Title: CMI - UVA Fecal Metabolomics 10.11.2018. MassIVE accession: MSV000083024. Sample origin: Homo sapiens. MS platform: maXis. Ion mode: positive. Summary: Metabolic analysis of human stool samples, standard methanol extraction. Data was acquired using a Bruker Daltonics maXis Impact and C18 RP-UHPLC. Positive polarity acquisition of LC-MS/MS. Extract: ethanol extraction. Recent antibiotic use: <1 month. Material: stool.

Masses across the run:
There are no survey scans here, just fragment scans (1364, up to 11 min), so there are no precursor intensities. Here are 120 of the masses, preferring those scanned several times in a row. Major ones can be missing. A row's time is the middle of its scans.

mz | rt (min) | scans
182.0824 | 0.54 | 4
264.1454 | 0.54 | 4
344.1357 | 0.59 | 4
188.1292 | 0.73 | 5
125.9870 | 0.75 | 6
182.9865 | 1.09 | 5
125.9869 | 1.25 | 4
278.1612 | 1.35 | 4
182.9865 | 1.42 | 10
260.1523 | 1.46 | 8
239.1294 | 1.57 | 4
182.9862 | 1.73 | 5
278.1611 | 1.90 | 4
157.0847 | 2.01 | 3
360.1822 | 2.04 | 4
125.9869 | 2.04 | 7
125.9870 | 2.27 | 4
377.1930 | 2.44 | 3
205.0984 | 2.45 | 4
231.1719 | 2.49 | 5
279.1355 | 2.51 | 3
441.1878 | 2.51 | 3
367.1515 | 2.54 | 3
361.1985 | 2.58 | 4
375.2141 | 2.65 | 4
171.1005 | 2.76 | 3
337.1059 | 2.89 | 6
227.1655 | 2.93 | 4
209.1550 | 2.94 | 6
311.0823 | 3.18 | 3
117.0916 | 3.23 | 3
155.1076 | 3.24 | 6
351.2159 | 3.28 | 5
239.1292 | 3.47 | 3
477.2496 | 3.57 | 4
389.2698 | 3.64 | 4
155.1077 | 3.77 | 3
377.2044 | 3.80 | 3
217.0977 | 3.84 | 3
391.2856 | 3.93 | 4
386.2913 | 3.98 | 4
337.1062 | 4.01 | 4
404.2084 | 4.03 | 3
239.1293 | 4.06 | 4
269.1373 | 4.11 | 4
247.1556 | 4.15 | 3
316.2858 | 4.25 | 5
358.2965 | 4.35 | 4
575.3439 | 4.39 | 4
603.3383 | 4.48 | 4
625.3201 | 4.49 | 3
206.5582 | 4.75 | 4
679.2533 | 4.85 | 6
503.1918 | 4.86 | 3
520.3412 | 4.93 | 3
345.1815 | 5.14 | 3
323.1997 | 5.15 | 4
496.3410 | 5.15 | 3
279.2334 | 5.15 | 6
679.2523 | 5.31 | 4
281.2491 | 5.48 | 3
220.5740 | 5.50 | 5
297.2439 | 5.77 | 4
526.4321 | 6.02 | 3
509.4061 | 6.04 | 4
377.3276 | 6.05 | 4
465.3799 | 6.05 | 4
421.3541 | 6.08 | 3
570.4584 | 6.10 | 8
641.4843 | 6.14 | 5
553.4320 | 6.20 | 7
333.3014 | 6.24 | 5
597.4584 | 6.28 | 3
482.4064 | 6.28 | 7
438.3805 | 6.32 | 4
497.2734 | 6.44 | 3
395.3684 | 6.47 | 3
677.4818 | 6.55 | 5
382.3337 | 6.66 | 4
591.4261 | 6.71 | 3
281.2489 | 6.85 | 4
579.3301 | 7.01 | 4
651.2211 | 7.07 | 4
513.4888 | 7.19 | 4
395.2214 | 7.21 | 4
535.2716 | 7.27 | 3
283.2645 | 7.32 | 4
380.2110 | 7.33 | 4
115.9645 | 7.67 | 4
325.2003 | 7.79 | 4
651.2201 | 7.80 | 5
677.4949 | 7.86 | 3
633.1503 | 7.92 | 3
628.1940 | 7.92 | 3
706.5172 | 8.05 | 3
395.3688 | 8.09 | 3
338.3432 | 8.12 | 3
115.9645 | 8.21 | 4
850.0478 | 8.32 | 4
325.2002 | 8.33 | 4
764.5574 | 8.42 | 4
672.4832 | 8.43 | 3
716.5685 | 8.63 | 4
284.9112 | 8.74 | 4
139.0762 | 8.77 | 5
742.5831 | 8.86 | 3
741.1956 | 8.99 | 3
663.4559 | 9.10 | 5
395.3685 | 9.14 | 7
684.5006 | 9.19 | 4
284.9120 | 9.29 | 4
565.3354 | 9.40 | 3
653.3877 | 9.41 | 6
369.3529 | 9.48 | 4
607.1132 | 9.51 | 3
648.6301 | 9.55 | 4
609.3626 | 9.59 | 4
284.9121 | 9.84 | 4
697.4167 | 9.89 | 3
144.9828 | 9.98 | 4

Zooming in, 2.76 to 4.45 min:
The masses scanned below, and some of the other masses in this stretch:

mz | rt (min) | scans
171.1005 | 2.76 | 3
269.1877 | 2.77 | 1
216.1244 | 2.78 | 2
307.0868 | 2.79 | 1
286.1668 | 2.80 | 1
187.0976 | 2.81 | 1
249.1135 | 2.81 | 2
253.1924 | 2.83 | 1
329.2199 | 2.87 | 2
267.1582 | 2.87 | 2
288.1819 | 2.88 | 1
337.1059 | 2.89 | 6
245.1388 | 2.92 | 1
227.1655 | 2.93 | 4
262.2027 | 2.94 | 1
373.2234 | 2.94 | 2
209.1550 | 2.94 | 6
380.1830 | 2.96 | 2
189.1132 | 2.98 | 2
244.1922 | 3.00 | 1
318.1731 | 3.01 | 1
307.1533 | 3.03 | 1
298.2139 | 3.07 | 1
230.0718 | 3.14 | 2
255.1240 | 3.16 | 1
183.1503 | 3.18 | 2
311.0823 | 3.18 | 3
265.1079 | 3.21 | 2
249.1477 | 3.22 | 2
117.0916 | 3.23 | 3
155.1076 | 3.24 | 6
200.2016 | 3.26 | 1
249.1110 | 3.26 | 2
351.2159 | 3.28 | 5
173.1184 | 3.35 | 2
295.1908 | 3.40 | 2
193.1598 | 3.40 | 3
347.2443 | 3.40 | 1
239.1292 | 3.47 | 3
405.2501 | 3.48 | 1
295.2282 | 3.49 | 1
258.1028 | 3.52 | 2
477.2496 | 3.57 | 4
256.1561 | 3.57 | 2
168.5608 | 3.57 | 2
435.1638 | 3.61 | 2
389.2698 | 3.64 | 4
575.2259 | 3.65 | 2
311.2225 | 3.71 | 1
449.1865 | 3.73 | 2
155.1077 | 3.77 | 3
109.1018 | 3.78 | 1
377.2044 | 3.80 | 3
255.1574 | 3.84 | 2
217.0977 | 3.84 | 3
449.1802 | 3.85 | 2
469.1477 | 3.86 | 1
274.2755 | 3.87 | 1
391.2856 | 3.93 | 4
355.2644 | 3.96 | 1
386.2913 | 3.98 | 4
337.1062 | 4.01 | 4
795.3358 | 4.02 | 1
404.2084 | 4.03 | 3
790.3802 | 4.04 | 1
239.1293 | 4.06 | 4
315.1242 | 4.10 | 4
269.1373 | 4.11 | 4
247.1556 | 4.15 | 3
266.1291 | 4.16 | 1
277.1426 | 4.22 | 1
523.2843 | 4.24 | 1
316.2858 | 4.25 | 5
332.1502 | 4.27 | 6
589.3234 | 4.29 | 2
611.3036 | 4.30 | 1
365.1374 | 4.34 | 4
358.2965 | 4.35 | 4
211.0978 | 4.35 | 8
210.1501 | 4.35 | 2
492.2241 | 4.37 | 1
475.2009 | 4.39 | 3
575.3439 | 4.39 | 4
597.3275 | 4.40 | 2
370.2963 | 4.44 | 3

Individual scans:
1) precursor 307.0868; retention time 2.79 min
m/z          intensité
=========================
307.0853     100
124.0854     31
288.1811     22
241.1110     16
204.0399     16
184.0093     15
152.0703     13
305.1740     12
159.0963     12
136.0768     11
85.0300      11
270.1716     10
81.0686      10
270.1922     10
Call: Ion formula probably C13H15N4O3S+. A better scan would help confirm this.

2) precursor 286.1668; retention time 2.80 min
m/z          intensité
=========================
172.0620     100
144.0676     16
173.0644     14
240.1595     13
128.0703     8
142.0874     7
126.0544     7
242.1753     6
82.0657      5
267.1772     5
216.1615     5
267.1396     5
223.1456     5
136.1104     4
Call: C14H24NO5+; most likely C14H23NO5 as [M+H]+. No structure assigned. A better scan would help confirm this. Confidence 0.74.
Annotated peaks:
82.0657 = C5H8N+
128.0703 = C6H10NO2+
142.0874 = C7H12NO2+
172.0620 = C7H10NO4+
216.1615 = C11H22NO3+ (loss of C3H2O2)
240.1595 = C13H22NO3+ (loss of CH2O2)
242.1753 = C13H24NO3+ (loss of CO2)

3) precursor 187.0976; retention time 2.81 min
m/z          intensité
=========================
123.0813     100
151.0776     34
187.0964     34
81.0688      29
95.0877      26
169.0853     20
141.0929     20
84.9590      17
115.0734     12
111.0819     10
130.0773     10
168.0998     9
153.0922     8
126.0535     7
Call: Ion formula C9H15O4+; adduct and structure open. A better scan would help confirm this.

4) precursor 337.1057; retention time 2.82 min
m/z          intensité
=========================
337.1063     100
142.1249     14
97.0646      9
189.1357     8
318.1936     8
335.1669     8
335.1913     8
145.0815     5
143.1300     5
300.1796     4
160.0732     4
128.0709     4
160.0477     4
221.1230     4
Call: Ion formula C18H18NaO5+; adduct and structure open. This ion alone may not settle the call.

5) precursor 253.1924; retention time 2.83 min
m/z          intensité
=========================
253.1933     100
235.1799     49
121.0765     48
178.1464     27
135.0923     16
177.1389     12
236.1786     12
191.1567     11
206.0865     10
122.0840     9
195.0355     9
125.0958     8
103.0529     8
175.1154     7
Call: Ion formula probably C14H25N2O2+.

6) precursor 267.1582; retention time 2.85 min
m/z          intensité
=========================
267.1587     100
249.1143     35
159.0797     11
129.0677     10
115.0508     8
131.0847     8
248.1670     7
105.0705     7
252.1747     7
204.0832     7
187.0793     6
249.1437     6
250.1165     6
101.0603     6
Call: Ion formula probably C15H23O4+. A better scan would help confirm this.

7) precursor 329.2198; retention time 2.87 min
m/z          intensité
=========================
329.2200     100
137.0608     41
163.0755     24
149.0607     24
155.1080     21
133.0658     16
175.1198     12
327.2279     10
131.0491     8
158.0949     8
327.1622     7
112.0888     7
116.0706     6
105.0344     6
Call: C15H29N4O4+; most likely C15H28N4O4 as [M+H]+. No structure assigned. Confidence 0.85. Class: Carboxylic acids and derivatives.
Annotated peaks:
105.0344 = C7H5O+
116.0706 = C5H10NO2+
131.0491 = C9H7O+
133.0658 = C9H9O+
137.0608 = C8H9O2+
149.0607 = C9H9O2+
155.1080 = C9H15O2+
163.0755 = C10H11O2+
175.1198 = C6H15N4O2+
329.2200 = C15H29N4O4+ (precursor)

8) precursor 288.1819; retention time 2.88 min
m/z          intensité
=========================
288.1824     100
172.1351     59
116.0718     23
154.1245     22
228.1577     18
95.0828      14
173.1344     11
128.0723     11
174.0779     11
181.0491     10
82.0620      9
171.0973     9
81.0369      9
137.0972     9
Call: C14H26NO5+; most likely C14H25NO5 as [M+H]+. No structure assigned. Confidence 0.77.
Annotated peaks:
116.0718 = C5H10NO2+
128.0723 = C6H10NO2+
137.0972 = C9H13O+
154.1245 = C9H16NO+
172.1351 = C9H18NO2+
173.1344 = C13H17+
174.0779 = C7H12NO4+
288.1824 = C14H26NO5+ (precursor)
Structure candidates for C14H25NO5 [M+H]+, most likely first:
CCOC(=O)OC(C)OC(=O)CC1(CN)CCCCC1, p=0.14
something else, p=0.86

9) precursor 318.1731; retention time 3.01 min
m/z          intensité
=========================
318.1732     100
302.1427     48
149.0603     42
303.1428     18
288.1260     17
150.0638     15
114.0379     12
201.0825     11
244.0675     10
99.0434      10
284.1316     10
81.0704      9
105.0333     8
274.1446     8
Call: Ion formula probably C18H24NO4+. A better scan would help confirm this.

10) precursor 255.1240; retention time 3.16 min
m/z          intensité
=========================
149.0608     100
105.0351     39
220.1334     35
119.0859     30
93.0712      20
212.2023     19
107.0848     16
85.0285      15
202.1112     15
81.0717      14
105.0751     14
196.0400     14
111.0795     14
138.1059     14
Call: Ion formula probably C13H19O5+. The call may need more than this one scan.

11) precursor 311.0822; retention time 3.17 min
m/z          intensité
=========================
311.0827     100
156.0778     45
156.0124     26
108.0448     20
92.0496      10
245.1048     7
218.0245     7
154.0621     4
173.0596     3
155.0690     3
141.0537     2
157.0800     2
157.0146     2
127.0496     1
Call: Likely Sulfadimethoxine, COc1cc(NS(=O)(=O)c2ccc(N)cc2)nc(OC)n1 (C12H14N4O4S, [M+H]+). Confidence 0.79. Class: Benzene and substituted derivatives.
Annotated peaks:
92.0496 = C6H6N+
108.0448 = C6H6NO+
154.0621 = C6H8N3O2+
156.0124 = C6H6NO2S+
156.0778 = C6H10N3O2+
218.0245 = C6H8N3O4S+ (loss of C6H7N)
245.1048 = C12H13N4O2+ (loss of H2O2S)
311.0827 = C12H15N4O4S+ (precursor)
Structure candidates for C12H14N4O4S [M+H]+, most likely first:
Sulfadimethoxine, COc1cc(NS(=O)(=O)c2ccc(N)cc2)nc(OC)n1, p=0.79
sulphamoprine, COc1cc(OC)nc(NS(=O)(=O)c2ccc(N)cc2)n1, p=0.09
Sulfadoxine, COc1ncnc(NS(=O)(=O)c2ccc(N)cc2)c1OC, p=0.05
something else, p=0.07

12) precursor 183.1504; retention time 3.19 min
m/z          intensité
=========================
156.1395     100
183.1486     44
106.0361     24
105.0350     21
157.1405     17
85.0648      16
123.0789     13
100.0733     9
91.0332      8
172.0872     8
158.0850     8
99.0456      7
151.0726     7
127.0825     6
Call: Ion formula probably C10H19N2O+. Confidence 0.55.
Annotated peaks:
85.0648 = C5H9O+ (loss of C5H10N2)
156.1395 = C9H18NO+ (loss of HCN)
183.1486 = C10H19N2O+ (precursor)

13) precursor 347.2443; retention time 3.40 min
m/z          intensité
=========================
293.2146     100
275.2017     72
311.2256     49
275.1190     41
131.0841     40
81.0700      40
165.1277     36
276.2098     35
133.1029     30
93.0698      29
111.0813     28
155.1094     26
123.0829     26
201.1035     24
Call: C18H35O6+; most likely C18H34O6 as [M+H]+. No structure assigned.

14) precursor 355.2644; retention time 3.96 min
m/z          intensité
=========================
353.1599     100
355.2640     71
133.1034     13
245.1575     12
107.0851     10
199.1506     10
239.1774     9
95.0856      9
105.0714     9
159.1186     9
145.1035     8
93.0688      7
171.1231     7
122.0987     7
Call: Ion formula C24H35O2+; adduct and structure open. A better scan would help confirm this. Some main peaks are unassigned, so the spectrum may be mixed.

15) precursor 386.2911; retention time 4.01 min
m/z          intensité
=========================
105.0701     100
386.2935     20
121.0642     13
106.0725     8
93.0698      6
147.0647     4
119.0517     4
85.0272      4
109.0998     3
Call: Ion formula C21H40NO5+; adduct and structure open. A better scan would help confirm this. Confidence 0.92.
Annotated peaks:
93.0698 = C7H9+
105.0701 = C8H9+
386.2935 = C21H40NO5+ (precursor)
Structure candidates, most likely first:
Carboprost, CCCCCC(C)(O)C=CC1C(O)CC(O)C1CC=CCCCC(=O)O as [M+NH4]+, p=0.17
12-(4-nitroundecyl)-3,11,13-trioxabicyclo[4.4.3]tridecane, CCCCCCCC(CCCC1OC2CCCCC(COCC2)O1)[N+](=O)[O-] as [M+H]+, p=0.04
something else, p=0.79

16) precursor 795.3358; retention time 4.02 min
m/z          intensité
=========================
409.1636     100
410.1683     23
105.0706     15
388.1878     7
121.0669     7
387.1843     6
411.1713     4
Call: Ion formula probably C44H52NaO12+. Confidence 0.73.
Annotated peaks:
105.0706 = C8H9+
387.1843 = C22H27O6+

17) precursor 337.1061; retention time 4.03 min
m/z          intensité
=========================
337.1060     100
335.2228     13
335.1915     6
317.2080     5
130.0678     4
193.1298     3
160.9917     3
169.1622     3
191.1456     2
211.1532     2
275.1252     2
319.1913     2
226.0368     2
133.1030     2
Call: Ion formula probably C18H18NaO5+. This ion alone may not settle the call.

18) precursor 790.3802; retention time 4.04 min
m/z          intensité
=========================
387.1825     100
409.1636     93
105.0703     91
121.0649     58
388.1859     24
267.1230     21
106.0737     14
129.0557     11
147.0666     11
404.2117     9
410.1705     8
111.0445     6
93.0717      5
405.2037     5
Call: Ion formula probably C44H56NO12+. This ion alone may not settle the call. Confidence 0.55.
Annotated peaks:
105.0703 = C8H9+
111.0445 = C6H7O2+
121.0649 = C8H9O+
129.0557 = C6H9O3+
147.0666 = C6H11O4+
267.1230 = C14H19O5+
387.1825 = C22H27O6+
409.1636 = C31H21O+
410.1705 = C16H28NO11+

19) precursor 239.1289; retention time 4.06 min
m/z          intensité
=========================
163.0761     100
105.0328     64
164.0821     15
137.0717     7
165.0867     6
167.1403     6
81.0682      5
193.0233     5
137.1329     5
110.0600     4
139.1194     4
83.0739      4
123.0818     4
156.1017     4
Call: C13H19O4+; most likely C13H18O4 as [M+H]+. No structure assigned. A better scan would help confirm this. Confidence 0.93.
Annotated peaks:
123.0818 = C8H11O+
137.1329 = C10H17+
163.0761 = C10H11O2+ (loss of C3H8O2)

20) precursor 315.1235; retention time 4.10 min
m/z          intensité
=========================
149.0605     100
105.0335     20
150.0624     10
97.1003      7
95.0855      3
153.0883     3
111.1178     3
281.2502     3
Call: Likely Diethylene glycol dibenzoate, O=C(OCCOCCOC(=O)c1ccccc1)c1ccccc1 (C18H18O5, [M+H]+). Confidence 0.80.
Annotated peaks:
105.0335 = C7H5O+ benzoyl
149.0605 = C9H9O2+
Structure candidates for C18H18O5 [M+H]+, most likely first:
Diethylene glycol dibenzoate, O=C(OCCOCCOC(=O)c1ccccc1)c1ccccc1, p=0.80
something else, p=0.20

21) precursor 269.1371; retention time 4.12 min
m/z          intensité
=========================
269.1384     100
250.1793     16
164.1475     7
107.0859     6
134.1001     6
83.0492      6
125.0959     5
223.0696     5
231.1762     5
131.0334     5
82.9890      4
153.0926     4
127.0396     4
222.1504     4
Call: Small ions: 107.0859 C8H11+. No formula scored well. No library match.

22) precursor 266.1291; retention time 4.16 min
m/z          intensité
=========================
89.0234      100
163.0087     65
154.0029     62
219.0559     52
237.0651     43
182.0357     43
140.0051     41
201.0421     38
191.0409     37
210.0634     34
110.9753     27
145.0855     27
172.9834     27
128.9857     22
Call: No formula scored well. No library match.

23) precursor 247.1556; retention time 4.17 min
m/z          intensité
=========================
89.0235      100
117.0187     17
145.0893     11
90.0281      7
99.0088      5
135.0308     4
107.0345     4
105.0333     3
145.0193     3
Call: C12H23O5+; most likely C12H22O5 as [M+H]+. No structure assigned. A better scan would help confirm this. Confidence 0.90.
Annotated peaks:
89.0235 = C3H5O3+
99.0088 = C4H3O3+
117.0187 = C4H5O4+
Structure candidates for C12H22O5 [M+H]+, most likely first:
dibutyl (s)-malate, CCCCOC(=O)CC(O)C(=O)OCCCC, p=0.15
butyl 2-(2-butoxy-2-oxoethoxy)acetate, CCCCOC(=O)COCC(=O)OCCCC, p=0.05
something else, p=0.80

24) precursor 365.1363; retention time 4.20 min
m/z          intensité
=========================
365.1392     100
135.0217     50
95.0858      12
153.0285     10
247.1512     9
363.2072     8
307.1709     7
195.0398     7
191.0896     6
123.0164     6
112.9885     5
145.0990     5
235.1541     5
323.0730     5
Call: Ion formula probably C20H22NaO5+. A better scan would help confirm this. Confidence 0.78.
Annotated peaks:
95.0858 = C7H11+
112.9885 = C4HO4+
365.1392 = C20H22NaO5+ (precursor)

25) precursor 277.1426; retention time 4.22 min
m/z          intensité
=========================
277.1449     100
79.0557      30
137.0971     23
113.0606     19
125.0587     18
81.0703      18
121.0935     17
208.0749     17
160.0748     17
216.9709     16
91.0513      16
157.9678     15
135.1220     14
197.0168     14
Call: Small ions: 81.0703 C6H9+, 79.0557 C6H7+. No formula scored well. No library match.

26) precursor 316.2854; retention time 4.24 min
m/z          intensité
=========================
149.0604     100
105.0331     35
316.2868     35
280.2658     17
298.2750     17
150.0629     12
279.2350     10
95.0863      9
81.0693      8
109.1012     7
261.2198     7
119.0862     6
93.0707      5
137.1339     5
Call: C18H38NO3+; most likely C18H37NO3 as [M+H]+. No structure assigned.

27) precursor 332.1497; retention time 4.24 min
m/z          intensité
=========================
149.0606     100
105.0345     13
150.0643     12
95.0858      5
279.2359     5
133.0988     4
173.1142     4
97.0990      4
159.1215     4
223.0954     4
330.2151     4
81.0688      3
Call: Ion formula C18H22NO5+; adduct and structure open. A better scan would help confirm this. Confidence 0.95.
Annotated peaks:
95.0858 = C7H11+
105.0345 = C7H5O+
149.0606 = C9H9O2+

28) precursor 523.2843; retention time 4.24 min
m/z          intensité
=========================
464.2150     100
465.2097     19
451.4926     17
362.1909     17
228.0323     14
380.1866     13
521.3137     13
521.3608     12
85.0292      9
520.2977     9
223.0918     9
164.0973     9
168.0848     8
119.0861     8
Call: Small ions: 119.0861 C9H11+, 85.0292 C4H5O2+. No formula scored well. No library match.

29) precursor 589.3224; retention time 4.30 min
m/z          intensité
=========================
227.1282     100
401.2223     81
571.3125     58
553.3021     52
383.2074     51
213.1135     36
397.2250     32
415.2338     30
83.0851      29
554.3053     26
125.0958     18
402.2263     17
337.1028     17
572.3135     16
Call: Ion formula probably C29H49O12+.
Annotated peaks:
83.0851 = C6H11+
125.0958 = C8H13O+
213.1135 = C11H17O4+
227.1282 = C12H19O4+
383.2074 = C20H31O7+
397.2250 = C21H33O7+
415.2338 = C21H35O8+
553.3021 = C29H45O10+ (loss of 2 H2O)
571.3125 = C29H47O11+ (loss of H2O)

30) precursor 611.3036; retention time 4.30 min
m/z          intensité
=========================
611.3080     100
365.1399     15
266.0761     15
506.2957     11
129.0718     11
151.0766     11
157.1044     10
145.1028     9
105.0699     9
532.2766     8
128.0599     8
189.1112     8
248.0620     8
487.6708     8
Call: Ion formula C29H48NaO12+; adduct and structure open. This ion alone may not settle the call.

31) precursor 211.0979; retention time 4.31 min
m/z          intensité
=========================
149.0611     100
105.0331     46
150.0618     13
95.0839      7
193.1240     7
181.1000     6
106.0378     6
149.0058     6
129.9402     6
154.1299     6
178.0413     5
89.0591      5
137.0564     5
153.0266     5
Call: C11H15O4+; most likely C11H14O4 as [M+H]+. No structure assigned. Confidence 0.79.
Annotated peaks:
89.0591 = C4H9O2+
105.0331 = C7H5O+
149.0611 = C9H9O2+ (loss of C2H6O2)

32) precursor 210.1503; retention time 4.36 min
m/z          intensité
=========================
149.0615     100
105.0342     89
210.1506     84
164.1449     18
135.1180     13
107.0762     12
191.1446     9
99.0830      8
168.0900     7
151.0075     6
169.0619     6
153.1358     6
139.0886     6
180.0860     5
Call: C12H20NO2+; most likely C12H19NO2 as [M+H]+. No structure assigned. A better scan would help confirm this. Confidence 0.86.
Annotated peaks:
105.0342 = C7H5O+
135.1180 = C10H15+ (loss of C2H5NO2)
164.1449 = C11H18N+ (loss of CH2O2)
210.1506 = C12H20NO2+ (precursor)

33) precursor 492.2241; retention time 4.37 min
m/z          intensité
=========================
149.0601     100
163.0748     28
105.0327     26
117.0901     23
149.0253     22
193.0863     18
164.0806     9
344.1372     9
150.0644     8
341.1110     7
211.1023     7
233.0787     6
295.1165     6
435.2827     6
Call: C25H34NO9+; most likely C25H30O9 as [M+NH4]+. No structure assigned. A better scan would help confirm this. Confidence 0.89.
Annotated peaks:
149.0601 = C9H9O2+
193.0863 = C11H13O3+
344.1372 = C15H22NO8+

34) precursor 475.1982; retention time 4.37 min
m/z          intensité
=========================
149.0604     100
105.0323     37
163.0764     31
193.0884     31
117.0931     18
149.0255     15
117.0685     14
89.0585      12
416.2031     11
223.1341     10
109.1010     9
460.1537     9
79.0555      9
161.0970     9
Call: Appears at about the same time as scan 33, and together they fit one molecule, C25H30O9, as [M+NH4]+ there and [M+H]+ here. So this ion is probably C25H31O9+.
Annotated peaks:
79.0555 = C6H7+
109.1010 = C8H13+
149.0604 = C9H9O2+
161.0970 = C11H13O+
163.0764 = C10H11O2+
223.1341 = C13H19O3+
Structure candidates for C25H30O9 [M+H]+, most likely first:
O=C(OCCOCCOCCOCCOCCOC(=O)c1ccccc1)C(=O)c1ccccc1, p=0.28
something else, p=0.72

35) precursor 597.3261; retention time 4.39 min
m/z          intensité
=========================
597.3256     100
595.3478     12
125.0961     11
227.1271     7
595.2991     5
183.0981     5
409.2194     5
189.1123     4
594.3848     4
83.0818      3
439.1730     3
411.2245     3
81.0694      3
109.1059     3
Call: Ion formula C29H50NaO11+; adduct and structure open. This ion alone may not settle the call.

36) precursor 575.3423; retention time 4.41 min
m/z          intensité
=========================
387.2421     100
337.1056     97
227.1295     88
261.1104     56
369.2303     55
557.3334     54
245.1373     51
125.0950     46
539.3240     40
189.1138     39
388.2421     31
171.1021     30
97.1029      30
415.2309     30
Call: Ion formula probably C29H51O11+.
Annotated peaks:
171.1021 = C9H15O3+
189.1138 = C9H17O4+
227.1295 = C12H19O4+
369.2303 = C20H33O6+
387.2421 = C20H35O7+
539.3240 = C29H47O9+ (loss of 2 H2O)
557.3334 = C29H49O10+ (loss of H2O)

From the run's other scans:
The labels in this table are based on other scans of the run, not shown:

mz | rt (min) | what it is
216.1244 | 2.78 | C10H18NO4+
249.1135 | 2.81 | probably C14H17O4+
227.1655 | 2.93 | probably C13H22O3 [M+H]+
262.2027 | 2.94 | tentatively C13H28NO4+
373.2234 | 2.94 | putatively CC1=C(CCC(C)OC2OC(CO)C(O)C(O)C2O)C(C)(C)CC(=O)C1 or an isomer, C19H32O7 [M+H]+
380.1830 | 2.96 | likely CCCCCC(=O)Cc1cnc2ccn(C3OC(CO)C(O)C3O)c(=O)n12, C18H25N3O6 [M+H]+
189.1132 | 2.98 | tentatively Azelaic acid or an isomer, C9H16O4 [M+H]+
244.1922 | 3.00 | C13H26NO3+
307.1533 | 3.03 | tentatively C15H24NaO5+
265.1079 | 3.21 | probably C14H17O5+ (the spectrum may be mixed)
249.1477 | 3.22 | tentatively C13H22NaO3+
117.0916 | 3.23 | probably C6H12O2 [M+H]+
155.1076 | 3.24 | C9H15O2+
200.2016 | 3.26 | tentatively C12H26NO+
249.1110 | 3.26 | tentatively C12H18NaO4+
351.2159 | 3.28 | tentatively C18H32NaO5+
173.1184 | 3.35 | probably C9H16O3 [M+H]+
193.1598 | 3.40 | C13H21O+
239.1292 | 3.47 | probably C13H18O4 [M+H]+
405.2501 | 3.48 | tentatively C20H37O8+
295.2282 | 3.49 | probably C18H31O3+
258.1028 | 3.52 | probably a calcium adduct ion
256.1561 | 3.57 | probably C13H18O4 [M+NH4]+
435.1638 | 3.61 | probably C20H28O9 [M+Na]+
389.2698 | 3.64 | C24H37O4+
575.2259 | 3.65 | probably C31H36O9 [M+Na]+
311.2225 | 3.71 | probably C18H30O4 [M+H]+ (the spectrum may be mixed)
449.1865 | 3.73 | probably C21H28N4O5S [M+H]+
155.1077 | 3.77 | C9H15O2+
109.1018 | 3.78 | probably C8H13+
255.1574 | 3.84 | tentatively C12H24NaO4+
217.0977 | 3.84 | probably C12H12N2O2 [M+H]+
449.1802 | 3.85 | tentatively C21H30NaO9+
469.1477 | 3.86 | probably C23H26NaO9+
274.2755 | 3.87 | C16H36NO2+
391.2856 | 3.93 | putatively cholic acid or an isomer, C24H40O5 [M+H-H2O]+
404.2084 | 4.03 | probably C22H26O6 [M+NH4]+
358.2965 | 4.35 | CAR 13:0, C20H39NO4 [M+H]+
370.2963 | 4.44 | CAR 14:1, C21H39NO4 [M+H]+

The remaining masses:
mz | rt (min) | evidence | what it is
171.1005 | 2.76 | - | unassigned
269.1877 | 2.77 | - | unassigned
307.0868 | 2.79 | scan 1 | tentatively C13H15N4O3S+
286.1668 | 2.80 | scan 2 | probably C14H23NO5 [M+H]+
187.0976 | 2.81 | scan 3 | probably C9H15O4+
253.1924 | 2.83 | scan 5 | tentatively C14H25N2O2+
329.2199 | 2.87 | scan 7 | probably C15H28N4O4 [M+H]+
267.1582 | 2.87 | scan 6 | tentatively C15H23O4+
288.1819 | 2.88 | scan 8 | probably C14H25NO5 [M+H]+
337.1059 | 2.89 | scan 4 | probably C18H18NaO5+
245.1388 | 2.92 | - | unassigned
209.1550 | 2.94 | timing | probably [M+H-H2O]+ of the molecule that gives 227.1655 (C13H22O3)
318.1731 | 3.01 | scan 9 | tentatively C18H24NO4+
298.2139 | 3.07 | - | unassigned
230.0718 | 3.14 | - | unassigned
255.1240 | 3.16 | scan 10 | tentatively C13H19O5+
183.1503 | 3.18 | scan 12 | tentatively C10H19N2O+
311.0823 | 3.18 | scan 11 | likely Sulfadimethoxine, C12H14N4O4S [M+H]+, often an added standard
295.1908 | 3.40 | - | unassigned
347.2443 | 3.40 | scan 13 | probably C18H34O6 [M+H]+
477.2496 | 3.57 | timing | probably [2M+H]+ of the molecule that gives 256.1561 (C13H18O4)
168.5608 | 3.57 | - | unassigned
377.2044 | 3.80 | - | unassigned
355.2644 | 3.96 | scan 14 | probably C24H35O2+ (the spectrum may be mixed)
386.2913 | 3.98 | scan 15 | probably C21H40NO5+
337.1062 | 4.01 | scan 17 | tentatively C18H18NaO5+
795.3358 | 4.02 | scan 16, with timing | probably [2M+Na]+ of the molecule that gives 404.2084 (C22H26O6)
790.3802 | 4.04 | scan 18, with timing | probably [2M+NH4]+ of the molecule that gives 404.2084 (C22H26O6)
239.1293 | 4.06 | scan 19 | probably C13H18O4 [M+H]+
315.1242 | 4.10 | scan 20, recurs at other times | likely Diethylene glycol dibenzoate, C18H18O5 [M+H]+, usually a lab contaminant (perhaps background, or a peak's tail)
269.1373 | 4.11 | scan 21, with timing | probably [M+Na]+ of the molecule that gives 247.1556 (C12H22O5)
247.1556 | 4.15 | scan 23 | probably C12H22O5 [M+H]+
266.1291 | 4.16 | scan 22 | unassigned
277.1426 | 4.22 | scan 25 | unassigned
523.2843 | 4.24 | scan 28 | unassigned
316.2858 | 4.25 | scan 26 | probably C18H37NO3 [M+H]+
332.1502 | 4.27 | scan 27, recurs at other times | probably C18H22NO5+ (perhaps background, or a peak's tail)
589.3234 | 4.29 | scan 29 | tentatively C29H49O12+
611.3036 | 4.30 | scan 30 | probably C29H48NaO12+
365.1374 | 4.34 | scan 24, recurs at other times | tentatively C20H22NaO5+ (perhaps background, or a peak's tail)
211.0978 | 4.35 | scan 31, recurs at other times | probably C11H14O4 [M+H]+ (perhaps background, or a peak's tail)
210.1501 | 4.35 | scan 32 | probably C12H19NO2 [M+H]+
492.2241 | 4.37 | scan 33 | probably C25H30O9 [M+NH4]+
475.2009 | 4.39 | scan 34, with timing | probably [M+H]+ of the molecule that gives 492.2241 (C25H30O9)
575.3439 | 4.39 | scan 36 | tentatively C29H51O11+
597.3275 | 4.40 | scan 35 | probably C29H50NaO11+

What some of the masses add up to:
- At 2.93 min, 2 masses probably come from one molecule, C13H22O3: 227.1655 [M+H]+ and 209.1550 [M+H-H2O]+.
- At 3.57 min, 2 masses probably come from one molecule, C13H18O4: 256.1561 [M+NH4]+ and 477.2496 [2M+H]+.
- At 4.03 min, 3 masses probably come from one molecule, C22H26O6: 404.2084 [M+NH4]+, 795.3358 [2M+Na]+ and 790.3802 [2M+NH4]+.
- At 4.15 min, 2 masses probably come from one molecule, C12H22O5: 247.1556 [M+H]+ and 269.1373 [M+Na]+.
- At 4.37 min, 2 masses probably come from one molecule, C25H30O9: 492.2241 [M+NH4]+ and 475.2009 [M+H]+.